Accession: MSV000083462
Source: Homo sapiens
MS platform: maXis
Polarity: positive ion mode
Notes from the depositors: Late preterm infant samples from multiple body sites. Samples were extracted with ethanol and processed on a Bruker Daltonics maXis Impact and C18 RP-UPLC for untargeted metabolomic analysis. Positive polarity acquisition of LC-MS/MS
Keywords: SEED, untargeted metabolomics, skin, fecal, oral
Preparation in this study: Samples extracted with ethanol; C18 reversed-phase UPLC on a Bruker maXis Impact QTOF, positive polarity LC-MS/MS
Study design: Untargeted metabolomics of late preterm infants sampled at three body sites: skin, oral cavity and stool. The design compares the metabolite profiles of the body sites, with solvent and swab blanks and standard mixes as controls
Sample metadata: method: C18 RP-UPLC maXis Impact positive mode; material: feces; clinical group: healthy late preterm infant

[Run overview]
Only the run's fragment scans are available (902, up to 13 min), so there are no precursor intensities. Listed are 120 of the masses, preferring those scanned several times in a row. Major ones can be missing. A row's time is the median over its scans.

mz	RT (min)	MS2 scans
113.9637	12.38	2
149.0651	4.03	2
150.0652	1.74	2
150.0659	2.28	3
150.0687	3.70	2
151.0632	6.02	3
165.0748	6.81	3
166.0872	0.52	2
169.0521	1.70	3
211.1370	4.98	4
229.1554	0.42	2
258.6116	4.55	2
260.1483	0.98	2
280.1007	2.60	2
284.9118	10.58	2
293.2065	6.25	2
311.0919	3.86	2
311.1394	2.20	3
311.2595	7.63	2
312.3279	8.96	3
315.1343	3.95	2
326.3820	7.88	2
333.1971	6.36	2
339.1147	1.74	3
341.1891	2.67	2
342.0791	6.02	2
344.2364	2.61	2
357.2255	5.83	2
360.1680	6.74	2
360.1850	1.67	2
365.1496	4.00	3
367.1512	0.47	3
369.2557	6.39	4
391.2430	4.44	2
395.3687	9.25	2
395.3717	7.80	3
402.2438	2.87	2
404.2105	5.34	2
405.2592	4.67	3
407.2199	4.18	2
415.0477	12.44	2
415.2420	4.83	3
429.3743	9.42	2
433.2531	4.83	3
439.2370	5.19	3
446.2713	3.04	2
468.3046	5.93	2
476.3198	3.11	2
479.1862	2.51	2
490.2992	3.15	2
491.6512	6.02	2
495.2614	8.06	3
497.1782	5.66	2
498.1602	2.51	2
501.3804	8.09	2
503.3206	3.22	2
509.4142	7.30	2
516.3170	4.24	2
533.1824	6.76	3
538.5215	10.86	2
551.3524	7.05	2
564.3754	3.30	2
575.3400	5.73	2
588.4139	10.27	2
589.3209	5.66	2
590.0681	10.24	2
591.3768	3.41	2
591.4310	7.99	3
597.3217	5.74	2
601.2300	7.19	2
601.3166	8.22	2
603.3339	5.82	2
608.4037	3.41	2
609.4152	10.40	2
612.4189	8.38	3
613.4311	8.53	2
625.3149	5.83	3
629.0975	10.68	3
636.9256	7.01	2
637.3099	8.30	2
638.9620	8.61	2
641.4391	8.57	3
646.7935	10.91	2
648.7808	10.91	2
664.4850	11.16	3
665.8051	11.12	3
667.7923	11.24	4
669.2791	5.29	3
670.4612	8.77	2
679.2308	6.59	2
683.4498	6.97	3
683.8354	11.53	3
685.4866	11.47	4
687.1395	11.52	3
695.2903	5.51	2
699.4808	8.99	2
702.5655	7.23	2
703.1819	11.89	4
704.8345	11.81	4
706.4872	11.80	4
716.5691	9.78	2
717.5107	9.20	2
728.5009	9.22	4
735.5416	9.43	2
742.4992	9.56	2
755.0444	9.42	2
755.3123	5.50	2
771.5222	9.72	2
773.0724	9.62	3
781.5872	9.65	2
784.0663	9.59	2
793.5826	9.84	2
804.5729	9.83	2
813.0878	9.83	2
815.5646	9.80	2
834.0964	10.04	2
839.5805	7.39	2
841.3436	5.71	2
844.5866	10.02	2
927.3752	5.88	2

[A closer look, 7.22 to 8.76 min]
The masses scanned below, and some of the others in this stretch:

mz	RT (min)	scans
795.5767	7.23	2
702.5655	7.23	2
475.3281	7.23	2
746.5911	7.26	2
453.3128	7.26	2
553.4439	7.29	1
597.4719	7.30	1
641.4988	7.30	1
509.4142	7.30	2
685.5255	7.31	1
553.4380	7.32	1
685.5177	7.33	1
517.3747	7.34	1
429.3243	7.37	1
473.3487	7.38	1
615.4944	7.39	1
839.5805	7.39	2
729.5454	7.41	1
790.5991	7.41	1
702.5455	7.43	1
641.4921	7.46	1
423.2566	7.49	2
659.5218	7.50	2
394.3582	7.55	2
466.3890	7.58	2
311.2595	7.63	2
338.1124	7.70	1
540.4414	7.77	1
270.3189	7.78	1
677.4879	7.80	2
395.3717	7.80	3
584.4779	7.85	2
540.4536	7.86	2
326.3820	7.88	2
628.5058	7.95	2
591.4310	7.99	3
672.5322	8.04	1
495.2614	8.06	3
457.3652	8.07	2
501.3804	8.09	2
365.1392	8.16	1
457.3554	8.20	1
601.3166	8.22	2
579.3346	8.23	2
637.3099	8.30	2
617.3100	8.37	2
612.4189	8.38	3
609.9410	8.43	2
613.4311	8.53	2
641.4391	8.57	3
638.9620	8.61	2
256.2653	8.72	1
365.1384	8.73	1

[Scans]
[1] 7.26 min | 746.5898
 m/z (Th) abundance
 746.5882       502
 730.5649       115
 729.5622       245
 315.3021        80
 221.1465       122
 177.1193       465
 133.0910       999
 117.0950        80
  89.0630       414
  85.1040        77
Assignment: Neutral losses: NH3 to 729.5622. No confident formula. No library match.

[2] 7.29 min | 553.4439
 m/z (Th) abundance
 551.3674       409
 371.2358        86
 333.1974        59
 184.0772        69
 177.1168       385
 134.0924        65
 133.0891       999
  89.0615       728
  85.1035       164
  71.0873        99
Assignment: Tentative composition C28H61N2O8+. This ion alone may not settle the call.
Assigned peaks:
  371.2358 = C15H35N2O8+ (C13H26 lost)
  184.0772 = C12H10NO+
  71.0873 = C5H11+

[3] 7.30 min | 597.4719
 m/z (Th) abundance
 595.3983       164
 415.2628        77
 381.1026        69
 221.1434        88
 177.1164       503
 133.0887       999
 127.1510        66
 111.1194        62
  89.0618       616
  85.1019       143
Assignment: Low-mass fragments fit 89.0618 C4H9O2+, 85.1019 C6H13+. Commonly read as 89.0618 (polyethylene glycol unit), though other structures fit. No confident formula. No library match.

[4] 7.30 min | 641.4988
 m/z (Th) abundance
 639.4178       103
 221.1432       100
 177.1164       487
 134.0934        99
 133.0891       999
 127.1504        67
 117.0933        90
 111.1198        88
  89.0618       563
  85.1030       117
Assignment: Low-mass fragments fit 127.1504 C9H19+, 89.0618 C4H9O2+, 85.1030 C6H13+. Commonly read as 89.0618 (polyethylene glycol unit), though other structures fit. No confident formula. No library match.

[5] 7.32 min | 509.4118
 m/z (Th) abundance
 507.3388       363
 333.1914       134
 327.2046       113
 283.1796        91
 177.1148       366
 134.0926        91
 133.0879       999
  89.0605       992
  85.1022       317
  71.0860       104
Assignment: C27H57O8+; most likely C27H56O8 as [M+H]+. No structure assigned. This scan alone may not settle the call.
Possible structures for C27H56O8 [M+H]+ (probability):
  CCCCCCCCCCCCCOCCOCCOCCOCCOCCOCCOCCO: 0.09
  CC(C)CCCCCCCCCCOCCOCCOCCOCCOCCOCCOCCO: 0.07
  something else: 0.84
Assigned peaks:
  327.2046 = C14H31O8+ (C13H26 lost)
  85.1022 = C6H13+
  71.0860 = C5H11+

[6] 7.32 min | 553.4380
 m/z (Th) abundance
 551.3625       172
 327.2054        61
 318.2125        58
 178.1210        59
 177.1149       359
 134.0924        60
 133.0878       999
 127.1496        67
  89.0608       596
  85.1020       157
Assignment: C29H61O9+; most likely C29H60O9 as [M+H]+. No structure assigned. Likely class: Organooxygen compounds. This scan alone may not settle the call.
Possible structures for C29H60O9 [M+H]+ (probability):
  CCCCCCCCCCCCCOCCOCCOCCOCCOCCOCCOCCOCCO: 0.19
  something else: 0.81
Assigned peaks:
  327.2054 = C14H31O8+
  133.0878 = C6H13O3+
  127.1496 = C9H19+
  89.0608 = C4H9O2+
  85.1020 = C6H13+

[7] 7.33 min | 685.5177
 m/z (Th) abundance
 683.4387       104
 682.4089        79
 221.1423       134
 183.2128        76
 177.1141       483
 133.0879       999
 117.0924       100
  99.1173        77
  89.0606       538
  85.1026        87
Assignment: [M+H]+ of C35H72O12; a weak lead is CCCCCCCCCCCCCOCCOCCOCCOCCOCCOCCOCCOCCOCCOCCOCCO or something close to it. Likely class: Organooxygen compounds.
Possible structures for C35H72O12 [M+H]+ (probability):
  CCCCCCCCCCCCCOCCOCCOCCOCCOCCOCCOCCOCCOCCOCCOCCO: 0.42
  CC(C)CCCCCCCCCCOCCOCCOCCOCCOCCOCCOCCOCCOCCOCCOCCO: 0.05
  something else: 0.53
Assigned peaks:
  183.2128 = C13H27+
  177.1141 = C8H17O4+
  133.0879 = C6H13O3+
  117.0924 = C6H13O2+
  99.1173 = C7H15+
  89.0606 = C4H9O2+
  85.1026 = C6H13+

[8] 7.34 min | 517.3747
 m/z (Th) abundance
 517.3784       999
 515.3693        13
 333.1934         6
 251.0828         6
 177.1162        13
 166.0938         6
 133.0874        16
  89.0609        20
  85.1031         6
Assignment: Composition C26H54NaO8+; not identified further. This ion alone may not settle the call.

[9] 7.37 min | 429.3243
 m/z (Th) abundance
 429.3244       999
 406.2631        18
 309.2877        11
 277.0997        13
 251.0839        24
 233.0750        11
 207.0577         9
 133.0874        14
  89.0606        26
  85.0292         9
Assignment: Low-mass fragments fit 89.0606 C4H9O2+, 85.0292 C4H5O2+. Commonly read as 89.0606 (polyethylene glycol unit), though other structures fit. No confident formula. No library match.

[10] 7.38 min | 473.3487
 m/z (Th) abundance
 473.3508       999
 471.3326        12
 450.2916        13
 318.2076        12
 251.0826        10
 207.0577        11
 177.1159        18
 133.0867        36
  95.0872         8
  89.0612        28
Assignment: C24H50NaO7+; most likely C24H50O7 as [M+Na]+. No structure assigned. This scan alone may not settle the call.
Possible structures for C24H50O7 [M+Na]+ (probability):
  Hexaethylene glycol monododecyl ether, CCCCCCCCCCCCOCCOCCOCCOCCOCCOCCO: 0.33
  something else: 0.67
Assigned peaks:
  473.3508 = C24H50NaO7+ (precursor)
  95.0872 = C7H11+

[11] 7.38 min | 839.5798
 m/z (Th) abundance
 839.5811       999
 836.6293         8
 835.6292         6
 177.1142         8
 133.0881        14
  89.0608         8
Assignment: Tentative composition C41H84NaO15+. This scan alone may not settle the call.
Possible structures for C41H84O15 [M+Na]+ (probability):
  CCCCCCCCCCCCCOCCOCCOCCOCCOCCOCCOCCOCCOCCOCCOCCOCCOCCOCCO: 0.25
  CC(C)CCCCCCCCCCOCCOCCOCCOCCOCCOCCOCCOCCOCCOCCOCCOCCOCCOCCO: 0.03
  something else: 0.72
Assigned peaks:
  839.5811 = C41H84NaO15+ (precursor)
  177.1142 = C8H17O4+
  133.0881 = C6H13O3+
  89.0608 = C4H9O2+

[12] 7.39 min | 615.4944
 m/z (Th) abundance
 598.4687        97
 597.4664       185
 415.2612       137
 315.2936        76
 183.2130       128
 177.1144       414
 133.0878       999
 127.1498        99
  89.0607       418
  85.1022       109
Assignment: Low-mass fragments fit 127.1498 C9H19+, 89.0607 C4H9O2+, 85.1022 C6H13+. Commonly read as 89.0607 (polyethylene glycol unit), though other structures fit. No confident formula. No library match.

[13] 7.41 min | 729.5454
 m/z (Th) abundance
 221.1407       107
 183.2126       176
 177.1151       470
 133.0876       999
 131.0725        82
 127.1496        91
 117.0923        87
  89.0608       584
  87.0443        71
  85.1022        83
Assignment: Tentative composition C37H77O13+. This ion alone may not settle the call.
Assigned peaks:
  221.1407 = C10H21O5+
  183.2126 = C13H27+
  133.0876 = C6H13O3+
  131.0725 = C6H11O3+
  127.1496 = C9H19+
  117.0923 = C6H13O2+
  89.0608 = C4H9O2+
  87.0443 = C4H7O2+
  85.1022 = C6H13+

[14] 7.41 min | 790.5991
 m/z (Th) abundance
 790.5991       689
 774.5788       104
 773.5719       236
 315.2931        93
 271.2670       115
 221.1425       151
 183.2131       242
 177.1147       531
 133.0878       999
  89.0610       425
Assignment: Tentative composition C39H84NO14+. This scan alone may not settle the call.
Assigned peaks:
  790.5991 = C39H84NO14+ (precursor)
  773.5719 = C39H81O14+ (NH3 lost)
  271.2670 = C17H35O2+
  183.2131 = C13H27+
  133.0878 = C6H13O3+
  89.0610 = C4H9O2+

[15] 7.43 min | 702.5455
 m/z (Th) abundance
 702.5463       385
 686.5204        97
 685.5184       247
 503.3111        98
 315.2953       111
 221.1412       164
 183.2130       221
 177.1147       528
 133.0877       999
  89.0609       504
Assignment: Tentative composition C35H76NO12+. This scan alone may not settle the call.
Assigned peaks:
  702.5463 = C35H76NO12+ (precursor)
  685.5184 = C35H73O12+ (NH3 lost)
  503.3111 = C22H47O12+ (C13H29N lost)
  183.2130 = C13H27+
  133.0877 = C6H13O3+
  89.0609 = C4H9O2+

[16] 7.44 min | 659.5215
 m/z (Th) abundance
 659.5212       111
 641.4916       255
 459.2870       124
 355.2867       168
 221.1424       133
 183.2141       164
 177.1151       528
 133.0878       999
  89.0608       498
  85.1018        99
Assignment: Tentative composition C33H72NO11+. The selected precursor is its M+1 isotope peak.

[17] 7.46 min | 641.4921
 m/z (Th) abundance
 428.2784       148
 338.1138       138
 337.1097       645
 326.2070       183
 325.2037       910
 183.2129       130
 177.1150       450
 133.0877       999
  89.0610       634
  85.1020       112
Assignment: C33H69O11+; most likely C33H68O11 as [M+H]+. No structure assigned. Likely class: Organooxygen compounds. This scan alone may not settle the call.
Possible structures for C33H68O11 [M+H]+ (probability):
  C13-Alcohol-10-ethoxylate, CCCCCCCCCCCCCOCCOCCOCCOCCOCCOCCOCCOCCOCCOCCO: 0.24
  something else: 0.76
Assigned peaks:
  325.2037 = C18H29O5+
  183.2129 = C13H27+
  133.0877 = C6H13O3+
  89.0610 = C4H9O2+
  85.1020 = C6H13+

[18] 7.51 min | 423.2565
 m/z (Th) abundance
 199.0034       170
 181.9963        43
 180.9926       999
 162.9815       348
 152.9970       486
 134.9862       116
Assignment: Tentative composition C20H40O7P+. This scan alone may not settle the call. Much of the strong signal is not assigned to this ion.

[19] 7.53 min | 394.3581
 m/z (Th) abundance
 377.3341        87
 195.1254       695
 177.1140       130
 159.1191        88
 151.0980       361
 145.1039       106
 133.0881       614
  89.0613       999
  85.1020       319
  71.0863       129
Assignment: C21H48NO5+; most likely C21H44O5 as [M+NH4]+. No structure assigned. Likely class: Organooxygen compounds. This scan alone may not settle the call.
Possible structures for C21H44O5 [M+NH4]+ (probability):
  2-[2-[2-(2-tridecoxyethoxy)ethoxy]ethoxy]ethanol, CCCCCCCCCCCCCOCCOCCOCCOCCO: 0.12
  2-[2-[2-(2-tridecan-7-yloxyethoxy)ethoxy]ethoxy]ethanol, CCCCCCC(CCCCCC)OCCOCCOCCOCCO: 0.06
  CCCCCCCCCCCC(C)OCCOCCOCCOCCO (in silico): 0.04
  something else: 0.78
Assigned peaks:
  159.1191 = C12H15+
  151.0980 = C6H15O4+
  85.1020 = C6H13+
  71.0863 = C5H11+

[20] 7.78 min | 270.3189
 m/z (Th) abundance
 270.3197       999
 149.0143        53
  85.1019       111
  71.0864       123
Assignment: Composition C18H40N+; not identified further. Likely class: Organonitrogen compounds.
Assigned peaks:
  85.1019 = C6H13+ (C12H27N lost)
  71.0864 = C5H11+ (C13H29N lost)

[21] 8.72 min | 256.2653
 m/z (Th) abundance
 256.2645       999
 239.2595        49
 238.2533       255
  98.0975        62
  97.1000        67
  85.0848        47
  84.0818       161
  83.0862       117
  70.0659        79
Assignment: C16H34NO+; most likely C16H33NO as [M+H]+. No structure assigned.
Assigned peaks:
  256.2645 = C16H34NO+ (precursor)
  238.2533 = C16H32N+ (H2O lost)
  98.0975 = C6H12N+ (C10H22O lost)
  97.1000 = C7H13+ (C9H21NO lost)
  84.0818 = C5H10N+ (C11H24O lost)
  83.0862 = C6H11+ (C10H23NO lost)
  70.0659 = C4H8N+ (C12H26O lost)

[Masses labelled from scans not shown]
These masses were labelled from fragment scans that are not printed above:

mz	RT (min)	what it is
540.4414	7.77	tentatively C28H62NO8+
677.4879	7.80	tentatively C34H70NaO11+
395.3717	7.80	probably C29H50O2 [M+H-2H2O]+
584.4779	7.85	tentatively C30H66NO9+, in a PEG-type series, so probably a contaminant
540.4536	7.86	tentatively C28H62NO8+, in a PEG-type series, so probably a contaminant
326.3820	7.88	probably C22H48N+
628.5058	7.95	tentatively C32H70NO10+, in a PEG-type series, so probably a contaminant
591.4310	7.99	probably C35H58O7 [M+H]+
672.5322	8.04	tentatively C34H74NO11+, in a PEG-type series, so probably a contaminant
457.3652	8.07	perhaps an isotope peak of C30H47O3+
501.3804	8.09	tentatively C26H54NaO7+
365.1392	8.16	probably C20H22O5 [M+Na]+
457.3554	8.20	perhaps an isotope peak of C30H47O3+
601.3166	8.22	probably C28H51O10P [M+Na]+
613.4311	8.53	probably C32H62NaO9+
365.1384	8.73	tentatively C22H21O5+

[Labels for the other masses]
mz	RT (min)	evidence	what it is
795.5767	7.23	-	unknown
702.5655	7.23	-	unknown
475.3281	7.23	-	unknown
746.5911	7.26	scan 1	unknown
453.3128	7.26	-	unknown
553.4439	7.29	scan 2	tentatively C28H61N2O8+
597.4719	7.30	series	probably a PEG-type polymer or detergent, in a series with steps of C2H4O
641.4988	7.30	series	probably a PEG-type polymer or detergent, in a series with steps of C2H4O
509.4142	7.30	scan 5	probably C27H56O8 [M+H]+, in a PEG-type series, so probably a contaminant
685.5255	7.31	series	probably a PEG-type polymer or detergent, in a series with steps of C2H4O
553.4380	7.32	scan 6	probably C29H60O9 [M+H]+, in a PEG-type series, so probably a contaminant
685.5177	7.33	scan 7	tentatively CCCCCCCCCCCCCOCCOCCOCCOCCOCCOCCOCCOCCOCCOCCOCCO or an isomer, C35H72O12 [M+H]+, usually a lab contaminant
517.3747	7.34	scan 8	probably C26H54NaO8+
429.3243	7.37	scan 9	unknown
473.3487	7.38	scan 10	probably C24H50O7 [M+Na]+
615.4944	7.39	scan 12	unknown
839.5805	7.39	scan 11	tentatively C41H84NaO15+
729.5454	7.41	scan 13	tentatively C37H77O13+
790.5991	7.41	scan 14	tentatively C39H84NO14+
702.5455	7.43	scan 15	tentatively C35H76NO12+
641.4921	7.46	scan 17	probably C33H68O11 [M+H]+
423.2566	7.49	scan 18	tentatively C20H40O7P+ (the spectrum may be mixed)
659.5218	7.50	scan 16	perhaps an isotope peak of C33H72NO11+
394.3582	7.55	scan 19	probably C21H44O5 [M+NH4]+
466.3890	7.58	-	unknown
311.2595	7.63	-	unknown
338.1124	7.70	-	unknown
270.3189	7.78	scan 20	C18H40N+
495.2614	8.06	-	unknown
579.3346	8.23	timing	probably [M+H]+ of the molecule that gives 601.3166 (C28H51O10P)
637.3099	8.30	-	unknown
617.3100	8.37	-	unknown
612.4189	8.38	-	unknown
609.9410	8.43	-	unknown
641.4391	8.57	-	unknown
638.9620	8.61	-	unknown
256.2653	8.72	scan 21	probably C16H33NO [M+H]+

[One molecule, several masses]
- At 8.22 min, 2 masses probably come from one molecule, C28H51O10P: 601.3166 [M+Na]+ and 579.3346 [M+H]+.